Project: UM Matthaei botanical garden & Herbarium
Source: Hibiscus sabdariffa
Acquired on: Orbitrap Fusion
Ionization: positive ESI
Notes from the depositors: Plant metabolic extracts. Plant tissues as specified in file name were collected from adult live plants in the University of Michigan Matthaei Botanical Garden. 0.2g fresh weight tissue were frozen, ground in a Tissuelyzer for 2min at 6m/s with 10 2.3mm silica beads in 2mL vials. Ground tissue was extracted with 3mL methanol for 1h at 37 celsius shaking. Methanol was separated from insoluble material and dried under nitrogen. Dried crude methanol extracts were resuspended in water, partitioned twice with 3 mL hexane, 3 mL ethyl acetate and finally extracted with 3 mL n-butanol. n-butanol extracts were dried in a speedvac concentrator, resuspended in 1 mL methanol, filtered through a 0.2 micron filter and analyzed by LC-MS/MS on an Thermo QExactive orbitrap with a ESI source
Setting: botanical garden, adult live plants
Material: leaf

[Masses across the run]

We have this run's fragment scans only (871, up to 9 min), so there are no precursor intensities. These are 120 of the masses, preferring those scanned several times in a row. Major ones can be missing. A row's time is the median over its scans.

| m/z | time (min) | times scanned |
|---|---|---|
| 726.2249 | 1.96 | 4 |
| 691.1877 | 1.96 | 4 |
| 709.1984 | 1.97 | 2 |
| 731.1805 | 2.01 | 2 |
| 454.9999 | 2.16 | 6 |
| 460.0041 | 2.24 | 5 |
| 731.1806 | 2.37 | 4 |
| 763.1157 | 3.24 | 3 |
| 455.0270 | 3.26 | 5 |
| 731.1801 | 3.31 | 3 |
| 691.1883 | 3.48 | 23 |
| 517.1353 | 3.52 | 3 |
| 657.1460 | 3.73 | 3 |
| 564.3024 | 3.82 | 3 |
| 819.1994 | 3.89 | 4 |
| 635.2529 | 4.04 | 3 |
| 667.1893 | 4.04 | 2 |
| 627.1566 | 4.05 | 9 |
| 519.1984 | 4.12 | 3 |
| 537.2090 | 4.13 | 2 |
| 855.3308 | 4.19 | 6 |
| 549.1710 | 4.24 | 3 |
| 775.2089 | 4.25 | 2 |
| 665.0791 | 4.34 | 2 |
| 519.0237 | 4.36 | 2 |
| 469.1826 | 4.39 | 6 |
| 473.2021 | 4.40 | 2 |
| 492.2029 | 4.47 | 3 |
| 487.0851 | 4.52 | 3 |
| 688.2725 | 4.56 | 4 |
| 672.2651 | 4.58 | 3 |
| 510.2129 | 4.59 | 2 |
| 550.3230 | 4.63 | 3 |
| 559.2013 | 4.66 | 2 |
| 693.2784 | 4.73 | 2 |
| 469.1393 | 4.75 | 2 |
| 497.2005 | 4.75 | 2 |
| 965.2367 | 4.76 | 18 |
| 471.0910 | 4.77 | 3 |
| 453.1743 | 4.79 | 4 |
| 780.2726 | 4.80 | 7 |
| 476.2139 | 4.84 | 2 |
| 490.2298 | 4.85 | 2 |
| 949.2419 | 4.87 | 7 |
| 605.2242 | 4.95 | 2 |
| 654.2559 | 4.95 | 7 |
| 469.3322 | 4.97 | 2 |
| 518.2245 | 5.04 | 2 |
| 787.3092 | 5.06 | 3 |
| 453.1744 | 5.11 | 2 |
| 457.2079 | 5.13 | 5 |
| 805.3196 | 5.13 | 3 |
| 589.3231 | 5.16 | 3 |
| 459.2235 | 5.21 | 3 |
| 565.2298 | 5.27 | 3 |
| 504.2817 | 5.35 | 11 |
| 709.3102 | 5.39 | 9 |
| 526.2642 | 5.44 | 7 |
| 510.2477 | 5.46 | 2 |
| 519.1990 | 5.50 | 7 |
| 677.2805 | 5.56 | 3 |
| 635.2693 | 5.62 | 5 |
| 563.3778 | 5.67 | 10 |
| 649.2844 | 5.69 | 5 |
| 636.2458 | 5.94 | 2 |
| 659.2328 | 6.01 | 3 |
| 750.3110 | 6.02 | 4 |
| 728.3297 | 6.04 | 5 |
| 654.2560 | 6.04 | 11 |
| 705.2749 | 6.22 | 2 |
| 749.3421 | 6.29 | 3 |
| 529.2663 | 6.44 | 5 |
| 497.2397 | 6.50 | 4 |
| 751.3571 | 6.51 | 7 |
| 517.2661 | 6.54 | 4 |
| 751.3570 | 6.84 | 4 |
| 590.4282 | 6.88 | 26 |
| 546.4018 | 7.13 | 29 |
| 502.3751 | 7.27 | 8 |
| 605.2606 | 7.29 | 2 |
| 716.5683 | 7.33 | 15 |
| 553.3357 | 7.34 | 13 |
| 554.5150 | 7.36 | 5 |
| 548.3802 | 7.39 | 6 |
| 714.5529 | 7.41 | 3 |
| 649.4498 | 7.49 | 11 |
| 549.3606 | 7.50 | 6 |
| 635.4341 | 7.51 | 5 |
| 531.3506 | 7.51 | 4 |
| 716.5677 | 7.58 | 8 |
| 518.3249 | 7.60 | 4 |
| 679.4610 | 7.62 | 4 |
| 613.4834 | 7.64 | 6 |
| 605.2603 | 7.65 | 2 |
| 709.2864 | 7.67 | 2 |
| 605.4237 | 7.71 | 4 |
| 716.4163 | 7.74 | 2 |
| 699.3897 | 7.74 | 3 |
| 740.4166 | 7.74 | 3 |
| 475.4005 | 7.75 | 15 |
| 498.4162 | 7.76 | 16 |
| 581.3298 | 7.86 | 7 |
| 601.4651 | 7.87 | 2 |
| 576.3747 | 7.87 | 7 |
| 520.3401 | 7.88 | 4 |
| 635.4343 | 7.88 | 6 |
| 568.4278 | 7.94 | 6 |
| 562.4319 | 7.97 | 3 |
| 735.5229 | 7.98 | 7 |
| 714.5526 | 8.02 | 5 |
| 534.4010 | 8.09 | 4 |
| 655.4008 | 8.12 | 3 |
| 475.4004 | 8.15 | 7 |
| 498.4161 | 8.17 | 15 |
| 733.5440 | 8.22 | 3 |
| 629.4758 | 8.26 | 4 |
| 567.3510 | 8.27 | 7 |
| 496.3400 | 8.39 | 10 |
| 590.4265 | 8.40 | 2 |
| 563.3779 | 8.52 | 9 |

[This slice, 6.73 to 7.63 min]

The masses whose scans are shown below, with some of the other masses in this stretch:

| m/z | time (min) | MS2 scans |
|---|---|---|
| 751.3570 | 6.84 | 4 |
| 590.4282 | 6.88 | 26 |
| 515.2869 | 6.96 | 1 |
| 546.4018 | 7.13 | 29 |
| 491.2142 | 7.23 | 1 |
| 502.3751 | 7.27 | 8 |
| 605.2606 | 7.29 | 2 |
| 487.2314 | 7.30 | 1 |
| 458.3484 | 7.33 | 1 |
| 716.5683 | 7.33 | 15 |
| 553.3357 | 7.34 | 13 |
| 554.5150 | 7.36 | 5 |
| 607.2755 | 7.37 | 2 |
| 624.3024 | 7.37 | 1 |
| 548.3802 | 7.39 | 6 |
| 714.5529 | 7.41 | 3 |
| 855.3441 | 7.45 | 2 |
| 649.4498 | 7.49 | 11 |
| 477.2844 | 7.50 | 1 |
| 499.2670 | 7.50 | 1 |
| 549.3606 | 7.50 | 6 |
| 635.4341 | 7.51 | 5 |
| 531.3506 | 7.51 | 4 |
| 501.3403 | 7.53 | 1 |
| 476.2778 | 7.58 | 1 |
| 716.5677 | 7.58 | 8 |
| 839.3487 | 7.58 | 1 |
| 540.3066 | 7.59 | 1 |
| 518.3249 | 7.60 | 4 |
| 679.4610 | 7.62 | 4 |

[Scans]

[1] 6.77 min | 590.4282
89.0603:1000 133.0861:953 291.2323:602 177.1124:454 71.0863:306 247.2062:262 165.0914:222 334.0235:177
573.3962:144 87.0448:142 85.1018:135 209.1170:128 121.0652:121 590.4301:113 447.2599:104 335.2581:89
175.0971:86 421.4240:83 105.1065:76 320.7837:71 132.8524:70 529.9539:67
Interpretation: Tentatively CCCCCCCCCc1ccc(OCCOCCOCCOCCOCCOCCOCCOCCO)cc1 or a related isomer (C31H56O9, [M+NH4]+).
Annotated peaks:
- m/z 590.4301 C31H60NO9+ (precursor)
- m/z 447.2599 C22H39O9+ (loss of C9H21N)
- m/z 291.2323 C19H31O2+
- m/z 247.2062 C17H27O+
- m/z 209.1170 C12H17O3+
- m/z 175.0971 C8H15O4+
- m/z 165.0914 C10H13O2+
- m/z 121.0652 C8H9O+
- m/z 87.0448 C4H7O2+
- m/z 85.1018 C6H13+
- m/z 71.0863 C5H11+
Structure candidates for C31H56O9 [M+NH4]+, most likely first:
- CCCCCCCCCc1ccc(OCCOCCOCCOCCOCCOCCOCCOCCO)cc1, p=0.42
- CCCCCCC(C)(C)c1ccc(OCCOCCOCCOCCOCCOCCOCCOCCO)cc1, p=0.07
- CCC(C)CCC(CC)c1ccc(OCCOCCOCCOCCOCCOCCOCCOCCO)cc1, p=0.03
- not listed, p=0.48

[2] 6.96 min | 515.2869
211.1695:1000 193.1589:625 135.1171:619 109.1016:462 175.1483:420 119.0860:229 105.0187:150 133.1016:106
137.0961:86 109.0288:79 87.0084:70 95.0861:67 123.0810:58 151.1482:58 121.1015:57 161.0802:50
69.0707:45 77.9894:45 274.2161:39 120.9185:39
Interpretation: Tentative composition C26H43O10+.
Annotated peaks:
- m/z 211.1695 C13H23O2+
- m/z 193.1589 C13H21O+
- m/z 175.1483 C13H19+
- m/z 161.0802 C7H13O4+
- m/z 151.1482 C11H19+
- m/z 137.0961 C9H13O+
- m/z 135.1171 C10H15+
- m/z 133.1016 C10H13+
- m/z 123.0810 C8H11O+
- m/z 121.1015 C9H13+
- m/z 119.0860 C9H11+
- m/z 109.1016 C8H13+
- m/z 109.0288 C6H5O2+
- m/z 105.0187 C3H5O4+
- m/z 95.0861 C7H11+
- m/z 87.0084 C3H3O3+
- m/z 69.0707 C5H9+

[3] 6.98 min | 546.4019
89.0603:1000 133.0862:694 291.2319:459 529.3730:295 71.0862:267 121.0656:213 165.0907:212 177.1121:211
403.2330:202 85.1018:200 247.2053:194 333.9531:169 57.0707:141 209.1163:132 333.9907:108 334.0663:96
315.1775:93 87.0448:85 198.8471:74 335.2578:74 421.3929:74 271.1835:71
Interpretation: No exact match. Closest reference: Nonoxynol-9, CCCCCCCCCc1ccc(OCCOCCOCCOCCOCCOCCOCCOCCOCCO)cc1 ([M+NH4]+ 634.4525), shifted by -88.0524 (-C4H8O2). Ion C29H56NO8+, neutral C29H52O8. The formula is firmer than the structure.
Annotated peaks:
- m/z 529.3730 C29H53O8+ (loss of NH3)
- m/z 403.2330 C20H35O8+ (loss of C9H21N)
- m/z 291.2319 C19H31O2+
- m/z 247.2053 C17H27O+
- m/z 165.0907 C10H13O2+
- m/z 121.0656 C8H9O+
- m/z 87.0448 C4H7O2+
- m/z 85.1018 C6H13+
- m/z 71.0862 C5H11+
- m/z 57.0707 C4H9+

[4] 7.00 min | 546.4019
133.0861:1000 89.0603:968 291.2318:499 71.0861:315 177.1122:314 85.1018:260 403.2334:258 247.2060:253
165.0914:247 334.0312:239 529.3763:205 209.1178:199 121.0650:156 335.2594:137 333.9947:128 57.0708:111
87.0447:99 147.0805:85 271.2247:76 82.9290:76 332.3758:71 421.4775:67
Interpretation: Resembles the [M+NH4]+ spectrum of Nonoxynol-9 (CCCCCCCCCc1ccc(OCCOCCOCCOCCOCCOCCOCCOCCOCCO)cc1, m/z 634.4525); the precursor differs by -C4H8O2. So [M+NH4]+ of C29H52O8. Treat the relationship as a lead only.
Annotated peaks:
- m/z 529.3763 C29H53O8+ (loss of NH3)
- m/z 403.2334 C20H35O8+ (loss of C9H21N)
- m/z 291.2318 C19H31O2+
- m/z 247.2060 C17H27O+
- m/z 209.1178 C12H17O3+
- m/z 165.0914 C10H13O2+
- m/z 147.0805 C10H11O+
- m/z 121.0650 C8H9O+
- m/z 87.0447 C4H7O2+
- m/z 85.1018 C6H13+
- m/z 71.0861 C5H11+
- m/z 57.0708 C4H9+

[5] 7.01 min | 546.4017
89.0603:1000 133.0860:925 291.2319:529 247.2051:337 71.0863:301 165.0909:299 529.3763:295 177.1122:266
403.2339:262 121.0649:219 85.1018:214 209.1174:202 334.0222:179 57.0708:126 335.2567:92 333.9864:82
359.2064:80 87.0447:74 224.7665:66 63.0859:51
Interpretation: Level 3: related to the [M+NH4]+ ion of Nonoxynol-9, CCCCCCCCCc1ccc(OCCOCCOCCOCCOCCOCCOCCOCCOCCO)cc1, with -C4H8O2 (-88.0524 Da). That gives C29H52O8 ([M+NH4]+). Treat the relationship as a lead only.
Annotated peaks:
- m/z 529.3763 C29H53O8+ (loss of NH3)
- m/z 403.2339 C20H35O8+ (loss of C9H21N)
- m/z 291.2319 C19H31O2+
- m/z 247.2051 C17H27O+
- m/z 209.1174 C12H17O3+
- m/z 165.0909 C10H13O2+
- m/z 121.0649 C8H9O+
- m/z 87.0447 C4H7O2+
- m/z 85.1018 C6H13+
- m/z 71.0863 C5H11+
- m/z 57.0708 C4H9+

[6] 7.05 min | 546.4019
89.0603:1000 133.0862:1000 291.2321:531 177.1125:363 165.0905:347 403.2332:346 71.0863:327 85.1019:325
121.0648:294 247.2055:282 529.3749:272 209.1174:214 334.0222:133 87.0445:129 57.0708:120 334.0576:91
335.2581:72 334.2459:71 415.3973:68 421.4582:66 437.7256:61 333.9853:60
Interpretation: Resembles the [M+NH4]+ spectrum of Nonoxynol-9 (CCCCCCCCCc1ccc(OCCOCCOCCOCCOCCOCCOCCOCCOCCO)cc1, m/z 634.4525); the precursor differs by -C4H8O2. Ion C29H56NO8+, neutral C29H52O8. The formula is firmer than the structure.
Annotated peaks:
- m/z 529.3749 C29H53O8+ (loss of NH3)
- m/z 403.2332 C20H35O8+ (loss of C9H21N)
- m/z 291.2321 C19H31O2+
- m/z 247.2055 C17H27O+
- m/z 209.1174 C12H17O3+
- m/z 165.0905 C10H13O2+
- m/z 121.0648 C8H9O+
- m/z 87.0445 C4H7O2+
- m/z 85.1019 C6H13+
- m/z 71.0863 C5H11+
- m/z 57.0708 C4H9+

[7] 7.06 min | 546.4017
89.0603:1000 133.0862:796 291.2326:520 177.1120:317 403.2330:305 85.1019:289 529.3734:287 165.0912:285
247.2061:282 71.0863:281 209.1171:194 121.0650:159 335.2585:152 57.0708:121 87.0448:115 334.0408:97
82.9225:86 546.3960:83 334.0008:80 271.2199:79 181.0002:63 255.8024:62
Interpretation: Composition C29H56NO8+; not identified further. Class: Benzene and substituted derivatives.
Annotated peaks:
- m/z 546.3960 C29H56NO8+ (precursor)
- m/z 529.3734 C29H53O8+ (loss of NH3)
- m/z 403.2330 C20H35O8+ (loss of C9H21N)
- m/z 291.2326 C19H31O2+
- m/z 247.2061 C17H27O+
- m/z 209.1171 C12H17O3+
- m/z 165.0912 C10H13O2+
- m/z 121.0650 C8H9O+
- m/z 87.0448 C4H7O2+
- m/z 85.1019 C6H13+
- m/z 71.0863 C5H11+
- m/z 57.0708 C4H9+

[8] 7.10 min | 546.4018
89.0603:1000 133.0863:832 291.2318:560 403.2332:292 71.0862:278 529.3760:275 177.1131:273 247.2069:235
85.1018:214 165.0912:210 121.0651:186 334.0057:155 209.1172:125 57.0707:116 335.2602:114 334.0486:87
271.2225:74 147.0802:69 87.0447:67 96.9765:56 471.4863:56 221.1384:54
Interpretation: Level 3: related to the [M+NH4]+ ion of Nonoxynol-9, CCCCCCCCCc1ccc(OCCOCCOCCOCCOCCOCCOCCOCCOCCO)cc1, with -C4H8O2 (-88.0524 Da). Likely C29H52O8, observed as [M+NH4]+. The formula is firmer than the structure.
Annotated peaks:
- m/z 529.3760 C29H53O8+ (loss of NH3)
- m/z 403.2332 C20H35O8+ (loss of C9H21N)
- m/z 291.2318 C19H31O2+
- m/z 247.2069 C17H27O+
- m/z 209.1172 C12H17O3+
- m/z 165.0912 C10H13O2+
- m/z 147.0802 C10H11O+
- m/z 121.0651 C8H9O+
- m/z 87.0447 C4H7O2+
- m/z 85.1018 C6H13+
- m/z 71.0862 C5H11+
- m/z 57.0707 C4H9+

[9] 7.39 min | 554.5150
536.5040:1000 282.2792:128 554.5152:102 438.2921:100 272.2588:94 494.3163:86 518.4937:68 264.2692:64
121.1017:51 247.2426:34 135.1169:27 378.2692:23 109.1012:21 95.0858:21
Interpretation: Composition C34H68NO4+; not identified further.
Annotated peaks:
- m/z 554.5152 C34H68NO4+ (precursor)
- m/z 536.5040 C34H66NO3+ (loss of H2O)
- m/z 518.4937 C34H64NO2+ (loss of 2 H2O)
- m/z 282.2792 C18H36NO+
- m/z 272.2588 C16H34NO2+
- m/z 264.2692 C18H34N+
- m/z 121.1017 C9H13+

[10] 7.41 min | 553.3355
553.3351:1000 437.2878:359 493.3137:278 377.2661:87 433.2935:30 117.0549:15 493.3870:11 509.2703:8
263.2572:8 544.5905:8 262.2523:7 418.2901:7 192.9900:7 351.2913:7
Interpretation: Ion C28H50NaO9+, likely [M+Na]+ of C28H50O9; structure open. Class: Carboxylic acids and derivatives.
Annotated peaks:
- m/z 553.3351 C28H50NaO9+ (precursor)
- m/z 493.3137 C26H46NaO7+ (loss of C2H4O2)
- m/z 437.2878 C23H42NaO6+ (loss of C5H8O3)
- m/z 377.2661 C21H38NaO4+ (loss of C7H12O5)
- m/z 117.0549 C5H9O3+
Structure candidates for C28H50O9 [M+Na]+, most likely first:
- CCCCCCCCCCCCCC(CCC(CC(=O)OC(CO)COC(C)=O)OC(C)=O)OC(C)=O (in silico), p=0.14
- CCCCCCCCCCCC(CCCCC(CC(=O)OC(CO)COC(C)=O)OC(C)=O)OC(C)=O (in silico), p=0.08
- not listed, p=0.78

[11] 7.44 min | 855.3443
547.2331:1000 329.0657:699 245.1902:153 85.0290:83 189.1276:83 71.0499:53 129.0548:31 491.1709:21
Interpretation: Small ions: 85.0290 C4H5O2+, 71.0499 C4H7O+.

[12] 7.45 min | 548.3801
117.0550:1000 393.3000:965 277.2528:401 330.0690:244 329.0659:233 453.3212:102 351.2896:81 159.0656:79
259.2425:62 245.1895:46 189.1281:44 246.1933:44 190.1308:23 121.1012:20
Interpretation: Comes out with scan 10, and the two masses fit one molecule, C28H50O9, as [M+Na]+ there and [M+NH4]+ here. The ion is then C28H54NO9+.
Annotated peaks:
- m/z 453.3212 C26H45O6+
- m/z 351.2896 C22H39O3+ (loss of C6H15NO6)
- m/z 277.2528 C19H33O+
- m/z 259.2425 C19H31+
- m/z 245.1895 C17H25O+
- m/z 189.1281 C13H17O+
- m/z 159.0656 C7H11O4+
- m/z 117.0550 C5H9O3+

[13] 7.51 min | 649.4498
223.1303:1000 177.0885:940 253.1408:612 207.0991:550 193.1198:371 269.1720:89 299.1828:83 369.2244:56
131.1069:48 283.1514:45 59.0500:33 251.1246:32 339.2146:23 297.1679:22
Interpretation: Ion C32H66NaO11+, likely [M+Na]+ of C32H66O11; structure open. Another ion of the same compound would help confirm this.
Annotated peaks:
- m/z 299.1828 C14H28NaO5+
- m/z 269.1720 C13H26NaO4+
- m/z 131.1069 C7H15O2+

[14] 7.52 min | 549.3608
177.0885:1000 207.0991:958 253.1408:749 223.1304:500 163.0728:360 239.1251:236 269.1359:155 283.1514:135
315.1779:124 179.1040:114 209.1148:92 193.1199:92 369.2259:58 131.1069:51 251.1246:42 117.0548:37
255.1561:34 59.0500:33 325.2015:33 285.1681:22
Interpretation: Small ions: 131.1069 C7H15O2+. Candidate ion formulas, none certain: C26H54NaO10+ 0.12.

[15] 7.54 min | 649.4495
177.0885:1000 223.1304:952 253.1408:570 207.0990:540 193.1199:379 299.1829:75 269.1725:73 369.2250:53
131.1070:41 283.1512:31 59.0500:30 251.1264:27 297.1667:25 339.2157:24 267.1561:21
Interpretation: Tentative composition C32H66NaO11+. Another ion of the same compound would help confirm this.
Annotated peaks:
- m/z 299.1829 C14H28NaO5+
- m/z 269.1725 C13H26NaO4+
- m/z 131.1070 C7H15O2+

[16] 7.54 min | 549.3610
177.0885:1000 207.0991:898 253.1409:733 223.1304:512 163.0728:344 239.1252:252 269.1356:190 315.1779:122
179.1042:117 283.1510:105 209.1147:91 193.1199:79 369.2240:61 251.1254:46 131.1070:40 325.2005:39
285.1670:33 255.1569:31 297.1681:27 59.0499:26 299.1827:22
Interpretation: Candidate ion formulas, none certain: C26H54NaO10+ 0.12.

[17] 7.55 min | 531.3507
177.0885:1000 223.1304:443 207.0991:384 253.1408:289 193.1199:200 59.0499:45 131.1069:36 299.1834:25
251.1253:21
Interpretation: Candidate ion formulas, none certain: C26H52NaO9+ 0.27.

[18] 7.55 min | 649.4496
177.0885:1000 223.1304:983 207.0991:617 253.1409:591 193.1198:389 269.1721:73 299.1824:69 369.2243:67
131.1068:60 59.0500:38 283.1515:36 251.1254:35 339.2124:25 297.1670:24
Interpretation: Tentative composition C32H66NaO11+. Another ion of the same compound would help confirm this.
Annotated peaks:
- m/z 299.1824 C14H28NaO5+
- m/z 269.1721 C13H26NaO4+
- m/z 131.1068 C7H15O2+

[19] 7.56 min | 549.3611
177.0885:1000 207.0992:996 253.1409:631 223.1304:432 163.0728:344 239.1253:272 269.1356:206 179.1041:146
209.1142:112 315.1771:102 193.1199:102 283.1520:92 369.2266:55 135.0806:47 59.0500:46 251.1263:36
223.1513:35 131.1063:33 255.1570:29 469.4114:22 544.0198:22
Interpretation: Candidate ion formulas, none certain: C26H54NaO10+ 0.14.

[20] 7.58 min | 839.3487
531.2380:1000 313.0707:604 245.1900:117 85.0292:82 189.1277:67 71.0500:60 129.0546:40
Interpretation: Small ions: 85.0292 C4H5O2+, 71.0500 C4H7O+.

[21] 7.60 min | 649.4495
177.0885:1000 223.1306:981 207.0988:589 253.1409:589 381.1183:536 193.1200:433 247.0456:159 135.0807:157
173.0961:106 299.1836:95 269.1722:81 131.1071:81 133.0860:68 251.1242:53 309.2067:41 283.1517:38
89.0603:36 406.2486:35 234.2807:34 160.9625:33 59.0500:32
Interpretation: Tentative composition C32H66NaO11+. Another ion of the same compound would help confirm this.
Annotated peaks:
- m/z 309.2067 C18H29O4+
- m/z 299.1836 C14H28NaO5+
- m/z 269.1722 C13H26NaO4+
- m/z 173.0961 C12H13O+
- m/z 135.0807 C9H11O+
- m/z 133.0860 C6H13O3+
- m/z 131.1071 C7H15O2+

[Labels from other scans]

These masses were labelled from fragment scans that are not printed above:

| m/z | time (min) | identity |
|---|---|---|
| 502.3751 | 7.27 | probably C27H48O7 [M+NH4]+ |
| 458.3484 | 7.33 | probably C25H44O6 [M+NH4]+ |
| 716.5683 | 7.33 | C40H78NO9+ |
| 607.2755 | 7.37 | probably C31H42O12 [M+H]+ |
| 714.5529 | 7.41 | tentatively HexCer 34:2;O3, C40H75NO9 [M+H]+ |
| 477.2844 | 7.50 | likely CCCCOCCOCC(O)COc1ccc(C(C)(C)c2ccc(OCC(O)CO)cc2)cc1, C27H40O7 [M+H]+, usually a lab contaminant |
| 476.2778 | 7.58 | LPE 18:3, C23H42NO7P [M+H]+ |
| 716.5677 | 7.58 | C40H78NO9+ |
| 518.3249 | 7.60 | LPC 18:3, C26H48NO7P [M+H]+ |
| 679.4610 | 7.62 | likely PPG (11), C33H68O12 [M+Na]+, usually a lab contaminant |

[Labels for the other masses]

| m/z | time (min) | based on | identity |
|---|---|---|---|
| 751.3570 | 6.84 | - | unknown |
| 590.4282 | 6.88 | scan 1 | tentatively CCCCCCCCCc1ccc(OCCOCCOCCOCCOCCOCCOCCOCCO)cc1 or an isomer, C31H56O9 [M+NH4]+, usually a lab contaminant |
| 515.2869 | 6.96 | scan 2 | tentatively C26H43O10+ |
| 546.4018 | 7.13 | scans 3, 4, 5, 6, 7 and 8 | probably C29H52O8 [M+NH4]+ |
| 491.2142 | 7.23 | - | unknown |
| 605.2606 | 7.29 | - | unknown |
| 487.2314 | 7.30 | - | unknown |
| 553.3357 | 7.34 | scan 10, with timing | probably [M+Na]+ of the molecule that gives 548.3802 (C28H50O9) |
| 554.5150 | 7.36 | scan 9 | C34H68NO4+ |
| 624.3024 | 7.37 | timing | probably [M+NH4]+ of the molecule that gives 607.2755 (C31H42O12) |
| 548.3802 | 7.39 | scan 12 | probably C28H50O9 [M+NH4]+ |
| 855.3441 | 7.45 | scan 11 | unknown |
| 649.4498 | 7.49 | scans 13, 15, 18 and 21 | probably C32H66O11 [M+Na]+ |
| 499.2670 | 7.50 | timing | probably [M+Na]+ of the molecule that gives 477.2844 (C27H40O7), usually a lab contaminant |
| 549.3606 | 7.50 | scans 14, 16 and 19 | unknown |
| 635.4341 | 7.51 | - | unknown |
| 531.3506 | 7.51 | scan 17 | unknown |
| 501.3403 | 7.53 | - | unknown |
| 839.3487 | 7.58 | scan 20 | unknown |
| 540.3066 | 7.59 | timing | probably [M+Na]+ of the molecule that gives 518.3249 (LPC 18:3) |

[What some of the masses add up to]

- At 7.37 min, 2 masses probably come from one molecule, C31H42O12: 607.2755 [M+H]+ and 624.3024 [M+NH4]+.
- At 7.39 min, 2 masses probably come from one molecule, C28H50O9: 548.3802 [M+NH4]+ and 553.3357 [M+Na]+.
- At 7.50 min, 2 masses probably come from one molecule, likely CCCCOCCOCC(O)COc1ccc(C(C)(C)c2ccc(OCC(O)CO)cc2)cc1 (C27H40O7), usually a lab contaminant: 477.2844 [M+H]+ and 499.2670 [M+Na]+.
- At 7.60 min, 2 masses probably come from one molecule, LPC 18:3 (C26H48NO7P): 518.3249 [M+H]+ and 540.3066 [M+Na]+.